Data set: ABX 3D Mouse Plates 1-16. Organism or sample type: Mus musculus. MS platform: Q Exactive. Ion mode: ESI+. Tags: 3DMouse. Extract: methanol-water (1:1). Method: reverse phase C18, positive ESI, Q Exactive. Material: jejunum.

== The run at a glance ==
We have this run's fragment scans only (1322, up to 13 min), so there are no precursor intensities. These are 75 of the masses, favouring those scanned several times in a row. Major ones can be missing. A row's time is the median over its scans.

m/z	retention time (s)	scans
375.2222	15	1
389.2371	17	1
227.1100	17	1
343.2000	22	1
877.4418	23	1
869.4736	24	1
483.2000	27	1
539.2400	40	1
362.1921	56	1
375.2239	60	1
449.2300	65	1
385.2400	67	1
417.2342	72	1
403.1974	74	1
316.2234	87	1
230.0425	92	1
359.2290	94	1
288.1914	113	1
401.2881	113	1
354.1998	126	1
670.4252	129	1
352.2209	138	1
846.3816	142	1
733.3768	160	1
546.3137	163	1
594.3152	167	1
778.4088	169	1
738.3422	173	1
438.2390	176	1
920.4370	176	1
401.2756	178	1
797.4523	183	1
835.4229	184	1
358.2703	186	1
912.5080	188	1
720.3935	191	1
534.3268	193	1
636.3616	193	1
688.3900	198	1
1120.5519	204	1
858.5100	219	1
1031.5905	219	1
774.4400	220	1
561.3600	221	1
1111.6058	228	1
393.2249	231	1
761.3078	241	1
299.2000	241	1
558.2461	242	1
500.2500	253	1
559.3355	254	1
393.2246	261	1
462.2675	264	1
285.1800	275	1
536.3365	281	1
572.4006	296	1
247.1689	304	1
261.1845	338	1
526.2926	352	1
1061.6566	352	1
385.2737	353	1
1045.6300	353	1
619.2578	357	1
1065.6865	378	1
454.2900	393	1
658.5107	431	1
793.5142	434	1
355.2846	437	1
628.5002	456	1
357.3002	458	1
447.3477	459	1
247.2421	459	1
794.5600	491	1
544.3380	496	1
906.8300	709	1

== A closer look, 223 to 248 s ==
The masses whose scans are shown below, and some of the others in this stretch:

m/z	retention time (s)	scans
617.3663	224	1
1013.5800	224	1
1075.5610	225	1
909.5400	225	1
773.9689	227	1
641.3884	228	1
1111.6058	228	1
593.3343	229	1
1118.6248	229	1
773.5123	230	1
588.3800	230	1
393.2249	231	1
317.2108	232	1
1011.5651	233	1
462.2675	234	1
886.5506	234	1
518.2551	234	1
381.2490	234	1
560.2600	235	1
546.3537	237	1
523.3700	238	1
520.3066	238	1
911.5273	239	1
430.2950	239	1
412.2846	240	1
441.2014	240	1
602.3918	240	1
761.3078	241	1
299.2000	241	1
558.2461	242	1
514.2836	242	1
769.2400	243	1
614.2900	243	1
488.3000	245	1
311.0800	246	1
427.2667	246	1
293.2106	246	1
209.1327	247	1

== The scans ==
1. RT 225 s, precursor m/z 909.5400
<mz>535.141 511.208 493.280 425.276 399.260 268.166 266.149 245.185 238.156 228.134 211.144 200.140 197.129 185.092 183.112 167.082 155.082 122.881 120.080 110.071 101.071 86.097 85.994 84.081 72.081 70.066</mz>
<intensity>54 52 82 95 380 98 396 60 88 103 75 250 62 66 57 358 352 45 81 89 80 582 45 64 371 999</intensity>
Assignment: By mass alone: 167.082 C8H11N2O2+, 155.082 C7H11N2O2+, 120.080 C8H10N+, 110.071 C5H8N3+, 101.071 C4H9N2O+, 86.097 C5H12N+, 84.081 C5H10N+, 72.081 C4H10N+, 70.066 C4H8N+. Often a marker: 86.097 (leucine or isoleucine immonium), 70.066 (proline immonium); isomers are possible.

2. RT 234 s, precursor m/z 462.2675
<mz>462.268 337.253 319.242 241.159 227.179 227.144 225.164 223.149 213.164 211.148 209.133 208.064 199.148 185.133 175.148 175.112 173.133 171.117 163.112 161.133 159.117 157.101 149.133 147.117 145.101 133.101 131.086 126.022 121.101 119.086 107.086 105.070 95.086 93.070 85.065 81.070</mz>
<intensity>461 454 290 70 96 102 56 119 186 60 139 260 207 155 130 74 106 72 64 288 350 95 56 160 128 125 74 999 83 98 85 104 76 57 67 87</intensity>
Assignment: Tentative composition C26H40NO4S+. (p = 0.64).
Assigned peaks:
81.070: C6H9+
85.065: C5H9O+
93.070: C7H9+
95.086: C7H11+
105.070: C8H9+
107.086: C8H11+
119.086: C9H11+
121.101: C9H13+
126.022: C2H8NO3S+
131.086: C10H11+
133.101: C10H13+
145.101: C11H13+
147.117: C11H15+
149.133: C11H17+
157.101: C12H13+
159.117: C12H15+
161.133: C12H17+
163.112: C11H15O+
171.117: C13H15+
173.133: C13H17+
175.112: C12H15O+
175.148: C13H19+
185.133: C14H17+
199.148: C15H19+
208.064: C7H14NO4S+
209.133: C16H17+
211.148: C16H19+
213.164: C16H21+
223.149: C17H19+
225.164: C17H21+
227.144: C16H19O+
227.179: C17H23+
241.159: C17H21O+
319.242: C24H31+
337.253: C24H33O+ loss of C2H7NO3S
462.268: C26H40NO4S+ (precursor)

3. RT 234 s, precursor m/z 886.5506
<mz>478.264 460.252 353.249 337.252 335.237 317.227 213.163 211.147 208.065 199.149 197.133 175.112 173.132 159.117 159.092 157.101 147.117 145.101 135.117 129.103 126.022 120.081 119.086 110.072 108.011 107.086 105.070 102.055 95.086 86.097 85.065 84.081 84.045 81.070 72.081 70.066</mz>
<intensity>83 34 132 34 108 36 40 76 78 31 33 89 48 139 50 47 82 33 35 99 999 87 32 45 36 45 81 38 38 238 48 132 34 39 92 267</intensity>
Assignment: By mass alone: 159.117 C12H15+, 159.092 C10H11N2+, 147.117 C11H15+, 120.081 C8H10N+, 105.070 C8H9+, 86.097 C5H12N+, 84.081 C5H10N+, 72.081 C4H10N+, 70.066 C4H8N+. Often a marker: 86.097 (leucine or isoleucine immonium), 70.066 (proline immonium); isomers are possible.

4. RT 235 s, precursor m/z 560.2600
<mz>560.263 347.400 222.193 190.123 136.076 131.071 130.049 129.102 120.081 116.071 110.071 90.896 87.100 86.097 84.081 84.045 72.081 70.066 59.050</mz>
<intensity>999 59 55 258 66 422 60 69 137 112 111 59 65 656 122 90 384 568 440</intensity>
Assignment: By mass alone: 136.076 C8H10NO+, 131.071 C6H11O3+, 120.081 C8H10N+, 116.071 C5H10NO2+, 110.071 C5H8N3+, 86.097 C5H12N+, 84.081 C5H10N+, 84.045 C4H6NO+, 72.081 C4H10N+, 70.066 C4H8N+, 59.050 C3H7O+. Often a marker: 120.081 (phenylalanine immonium), 110.071 (histidine immonium), 86.097 (leucine or isoleucine immonium); isomers are possible. Candidate ion formulas, none certain: C28H38N3O9+ 0.33.

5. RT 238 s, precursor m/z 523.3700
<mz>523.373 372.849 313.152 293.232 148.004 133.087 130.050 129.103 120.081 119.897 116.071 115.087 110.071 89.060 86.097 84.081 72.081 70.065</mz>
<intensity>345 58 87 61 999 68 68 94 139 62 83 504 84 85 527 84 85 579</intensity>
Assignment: By mass alone: 133.087 C6H13O3+, 130.050 C5H8NO3+, 120.081 C8H10N+, 116.071 C5H10NO2+, 115.087 C5H11N2O+, 110.071 C5H8N3+, 89.060 C4H9O2+, 86.097 C5H12N+, 84.081 C5H10N+, 72.081 C4H10N+, 70.065 C4H8N+. Often a marker: 86.097 (leucine or isoleucine immonium), 70.065 (proline immonium); isomers are possible.

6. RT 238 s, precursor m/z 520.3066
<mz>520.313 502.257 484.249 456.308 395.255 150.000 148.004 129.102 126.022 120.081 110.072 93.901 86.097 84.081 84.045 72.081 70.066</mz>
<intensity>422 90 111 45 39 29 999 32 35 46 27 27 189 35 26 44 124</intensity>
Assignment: Likely formula C27H47NO5S ([M+Na]+, ion C27H47NNaO5S+). (p = 0.79).
Structure candidates for C27H47NO5S [M+Na]+, most likely first:
0.08 CC1CCC2(C)C(C1)CC(O)C1C2CCC2(C)C(C(C)CCC(=O)NCCS(=O)(=O)O)CCC12
0.07 CC(CCC(=O)NCCS(=O)(=O)O)C1CCC2C1(C)CCC1C3(C)CCCCC3CC(O)C12C
0.07 COC1CCC2(C)C(CCC3C2CCC2(C)C(C(C)CCC(=O)NCCS(=O)(=O)O)CCC32)C1 (in silico)
0.04 CC(CCCC(=O)NCCS(=O)(=O)O)C1CCC2C3CCC4CC(O)CCC4(C)C3CCC12C (in silico)
0.04 CC(CC(C)C1CCC2C3CCC4CC(O)CCC4(C)C3CCC12C)C(=O)NCCS(=O)(=O)O
0.70 not listed
Assigned peaks:
70.066: C4H8N+
72.081: C4H10N+
86.097: C5H12N+
120.081: C8H10N+
148.004: C2H7NNaO3S+
456.308: C26H43NNaO4+ loss of CH4OS
520.313: C27H47NNaO5S+ (precursor)

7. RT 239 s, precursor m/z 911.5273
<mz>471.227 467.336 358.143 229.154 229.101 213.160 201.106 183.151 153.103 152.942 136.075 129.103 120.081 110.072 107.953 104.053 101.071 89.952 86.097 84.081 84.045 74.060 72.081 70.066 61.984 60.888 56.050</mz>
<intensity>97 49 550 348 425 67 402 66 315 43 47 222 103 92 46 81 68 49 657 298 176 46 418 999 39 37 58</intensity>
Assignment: By mass alone: 153.103 C8H13N2O+, 120.081 C8H10N+, 110.072 C5H8N3+, 101.071 C4H9N2O+, 86.097 C5H12N+, 84.081 C5H10N+, 84.045 C4H6NO+, 72.081 C4H10N+, 70.066 C4H8N+, 56.050 C3H6N+. Often a marker: 86.097 (leucine or isoleucine immonium), 84.081 (lysine or pipecolate immonium), 84.045 (glutamate or glutamine fragment); isomers are possible.

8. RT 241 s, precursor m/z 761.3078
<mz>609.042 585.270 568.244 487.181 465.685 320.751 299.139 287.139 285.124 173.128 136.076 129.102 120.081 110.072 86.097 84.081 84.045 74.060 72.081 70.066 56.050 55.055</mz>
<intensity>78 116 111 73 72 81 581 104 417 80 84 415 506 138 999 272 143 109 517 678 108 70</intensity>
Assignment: By mass alone: 136.076 C8H10NO+, 120.081 C8H10N+, 110.072 C5H8N3+, 86.097 C5H12N+, 84.081 C5H10N+, 84.045 C4H6NO+, 74.060 C3H8NO+, 72.081 C4H10N+, 70.066 C4H8N+, 56.050 C3H6N+, 55.055 C4H7+. Often a marker: 120.081 (phenylalanine immonium), 86.097 (leucine or isoleucine immonium), 84.081 (lysine or pipecolate immonium); isomers are possible.

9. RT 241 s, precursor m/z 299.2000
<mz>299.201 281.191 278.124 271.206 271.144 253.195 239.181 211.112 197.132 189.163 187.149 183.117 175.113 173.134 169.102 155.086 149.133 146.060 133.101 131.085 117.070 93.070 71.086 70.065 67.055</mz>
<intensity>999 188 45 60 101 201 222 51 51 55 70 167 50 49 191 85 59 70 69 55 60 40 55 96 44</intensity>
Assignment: Losses from the precursor: CO to 271.206, CH2O2 to 253.195. By mass alone: 169.102 C13H13+, 155.086 C12H11+, 149.133 C11H17+, 133.101 C10H13+, 131.085 C10H11+, 117.070 C9H9+, 93.070 C7H9+, 71.086 C5H11+, 70.065 C4H8N+, 67.055 C5H7+. Often a marker: 70.065 (proline immonium); isomers are possible.

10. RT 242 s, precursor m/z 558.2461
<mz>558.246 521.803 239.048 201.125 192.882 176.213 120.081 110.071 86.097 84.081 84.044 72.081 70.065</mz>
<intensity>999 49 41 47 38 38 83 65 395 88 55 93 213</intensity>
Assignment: By mass alone: 120.081 C8H10N+, 110.071 C5H8N3+, 86.097 C5H12N+, 84.081 C5H10N+, 84.044 C4H6NO+, 72.081 C4H10N+, 70.065 C4H8N+. Often a marker: 120.081 (phenylalanine immonium), 110.071 (histidine immonium), 86.097 (leucine or isoleucine immonium); isomers are possible. Candidate ion formulas, none certain: C31H37NNaO7+ 0.36.

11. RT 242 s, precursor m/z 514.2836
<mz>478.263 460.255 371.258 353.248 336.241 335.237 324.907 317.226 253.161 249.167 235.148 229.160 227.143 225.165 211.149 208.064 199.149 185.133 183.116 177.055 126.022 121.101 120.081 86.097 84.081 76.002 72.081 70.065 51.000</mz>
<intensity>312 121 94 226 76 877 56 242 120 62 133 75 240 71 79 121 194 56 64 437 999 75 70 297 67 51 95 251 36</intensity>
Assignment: Tentatively 7-oxo-taurodeoxycholate, CC(CCC(=O)NCCS(=O)(=O)O)C1CCC2C3C(=O)CC4CC(O)CCC4(C)C3CC(O)C12C (C26H43NO7S, [M+H]+). (p = 0.52). Likely class: Steroids and steroid derivatives.
Structure candidates for C26H43NO7S [M+H]+, most likely first:
0.52 7-oxo-taurodeoxycholate, CC(CCC(=O)NCCS(=O)(=O)O)C1CCC2C3C(=O)CC4CC(O)CCC4(C)C3CC(O)C12C
0.48 not listed
Assigned peaks:
70.065: C4H8N+
72.081: C4H10N+
84.081: C5H10N+
86.097: C5H12N+
120.081: C8H10N+
121.101: C9H13+
126.022: C2H8NO3S+
177.055: C10H9O3+
183.116: C14H15+
185.133: C14H17+
199.149: C15H19+
208.064: C7H14NO4S+
211.149: C16H19+
227.143: C16H19O+
229.160: C16H21O+
235.148: C18H19+
249.167: C16H25S+
317.226: C24H29+
335.237: C24H31O+
353.248: C24H33O2+
371.258: C24H35O3+
478.263: C26H40NO5S+ loss of 2 H2O

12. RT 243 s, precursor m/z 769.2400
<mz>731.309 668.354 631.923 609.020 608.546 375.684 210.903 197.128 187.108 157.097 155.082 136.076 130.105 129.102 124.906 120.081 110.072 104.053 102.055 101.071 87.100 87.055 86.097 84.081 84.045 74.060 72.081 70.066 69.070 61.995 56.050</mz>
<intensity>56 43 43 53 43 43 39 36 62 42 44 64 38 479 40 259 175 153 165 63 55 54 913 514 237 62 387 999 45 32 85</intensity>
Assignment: By mass alone: 136.076 C8H10NO+, 120.081 C8H10N+, 110.072 C5H8N3+, 102.055 C4H8NO2+, 101.071 C4H9N2O+, 87.055 C3H7N2O+, 86.097 C5H12N+, 84.081 C5H10N+, 84.045 C4H6NO+, 74.060 C3H8NO+, 72.081 C4H10N+, 70.066 C4H8N+, 56.050 C3H6N+. Often a marker: 120.081 (phenylalanine immonium), 110.072 (histidine immonium), 86.097 (leucine or isoleucine immonium); isomers are possible.

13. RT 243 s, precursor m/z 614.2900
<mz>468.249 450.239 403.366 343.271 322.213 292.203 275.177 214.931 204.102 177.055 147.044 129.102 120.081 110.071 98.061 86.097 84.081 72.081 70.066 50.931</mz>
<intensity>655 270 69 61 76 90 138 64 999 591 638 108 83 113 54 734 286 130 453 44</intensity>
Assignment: By mass alone: 120.081 C8H10N+, 110.071 C5H8N3+, 98.061 C5H8NO+, 86.097 C5H12N+, 84.081 C5H10N+, 72.081 C4H10N+, 70.066 C4H8N+. Often a marker: 86.097 (leucine or isoleucine immonium), 84.081 (lysine or pipecolate immonium), 70.066 (proline immonium); isomers are possible. Candidate ion formulas, none certain: C32H44N3O7S+ 0.12.

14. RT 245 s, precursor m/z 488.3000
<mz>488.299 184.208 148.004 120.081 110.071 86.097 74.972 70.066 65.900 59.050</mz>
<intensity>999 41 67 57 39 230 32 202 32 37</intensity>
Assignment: By mass alone: 120.081 C8H10N+, 110.071 C5H8N3+, 86.097 C5H12N+, 70.066 C4H8N+, 59.050 C3H7O+. Often a marker: 120.081 (phenylalanine immonium), 110.071 (histidine immonium), 86.097 (leucine or isoleucine immonium); isomers are possible.

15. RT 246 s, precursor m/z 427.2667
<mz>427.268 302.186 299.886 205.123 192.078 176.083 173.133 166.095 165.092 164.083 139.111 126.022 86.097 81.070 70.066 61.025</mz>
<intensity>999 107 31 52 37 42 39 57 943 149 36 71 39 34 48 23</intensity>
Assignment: By mass alone: 165.092 C10H13O2+, 70.066 C4H8N+.

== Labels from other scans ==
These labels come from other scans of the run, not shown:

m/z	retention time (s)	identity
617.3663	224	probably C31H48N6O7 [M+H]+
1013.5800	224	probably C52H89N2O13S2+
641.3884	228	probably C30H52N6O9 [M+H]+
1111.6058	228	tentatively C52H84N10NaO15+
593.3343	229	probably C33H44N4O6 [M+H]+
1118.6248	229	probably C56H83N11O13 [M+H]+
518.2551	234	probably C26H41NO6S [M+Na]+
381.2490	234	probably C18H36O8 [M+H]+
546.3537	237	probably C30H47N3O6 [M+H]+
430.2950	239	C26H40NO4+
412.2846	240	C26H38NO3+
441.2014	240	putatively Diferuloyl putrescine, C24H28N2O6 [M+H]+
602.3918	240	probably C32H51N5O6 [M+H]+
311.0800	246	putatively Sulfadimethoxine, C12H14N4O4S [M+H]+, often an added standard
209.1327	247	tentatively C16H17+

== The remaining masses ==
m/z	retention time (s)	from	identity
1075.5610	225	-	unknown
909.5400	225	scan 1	unknown
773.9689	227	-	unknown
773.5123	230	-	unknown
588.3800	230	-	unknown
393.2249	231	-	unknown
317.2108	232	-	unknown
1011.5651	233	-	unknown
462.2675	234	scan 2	tentatively C26H40NO4S+
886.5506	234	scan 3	unknown
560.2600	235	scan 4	unknown
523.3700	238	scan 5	unknown
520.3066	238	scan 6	probably C27H47NO5S [M+Na]+
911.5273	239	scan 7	unknown
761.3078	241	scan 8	unknown
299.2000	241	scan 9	unknown
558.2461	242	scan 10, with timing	probably [M+2Na-H]+ of the molecule that gives 514.2836 (tentatively 7-oxo-taurodeoxycholate)
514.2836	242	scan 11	tentatively 7-oxo-taurodeoxycholate, C26H43NO7S [M+H]+
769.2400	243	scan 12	unknown
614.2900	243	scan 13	unknown
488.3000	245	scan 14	unknown
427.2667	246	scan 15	unknown
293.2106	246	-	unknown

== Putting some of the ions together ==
- At 242 s, 2 masses probably come from one molecule, tentatively 7-oxo-taurodeoxycholate (C26H43NO7S): 514.2836 [M+H]+ and 558.2461 [M+2Na-H]+.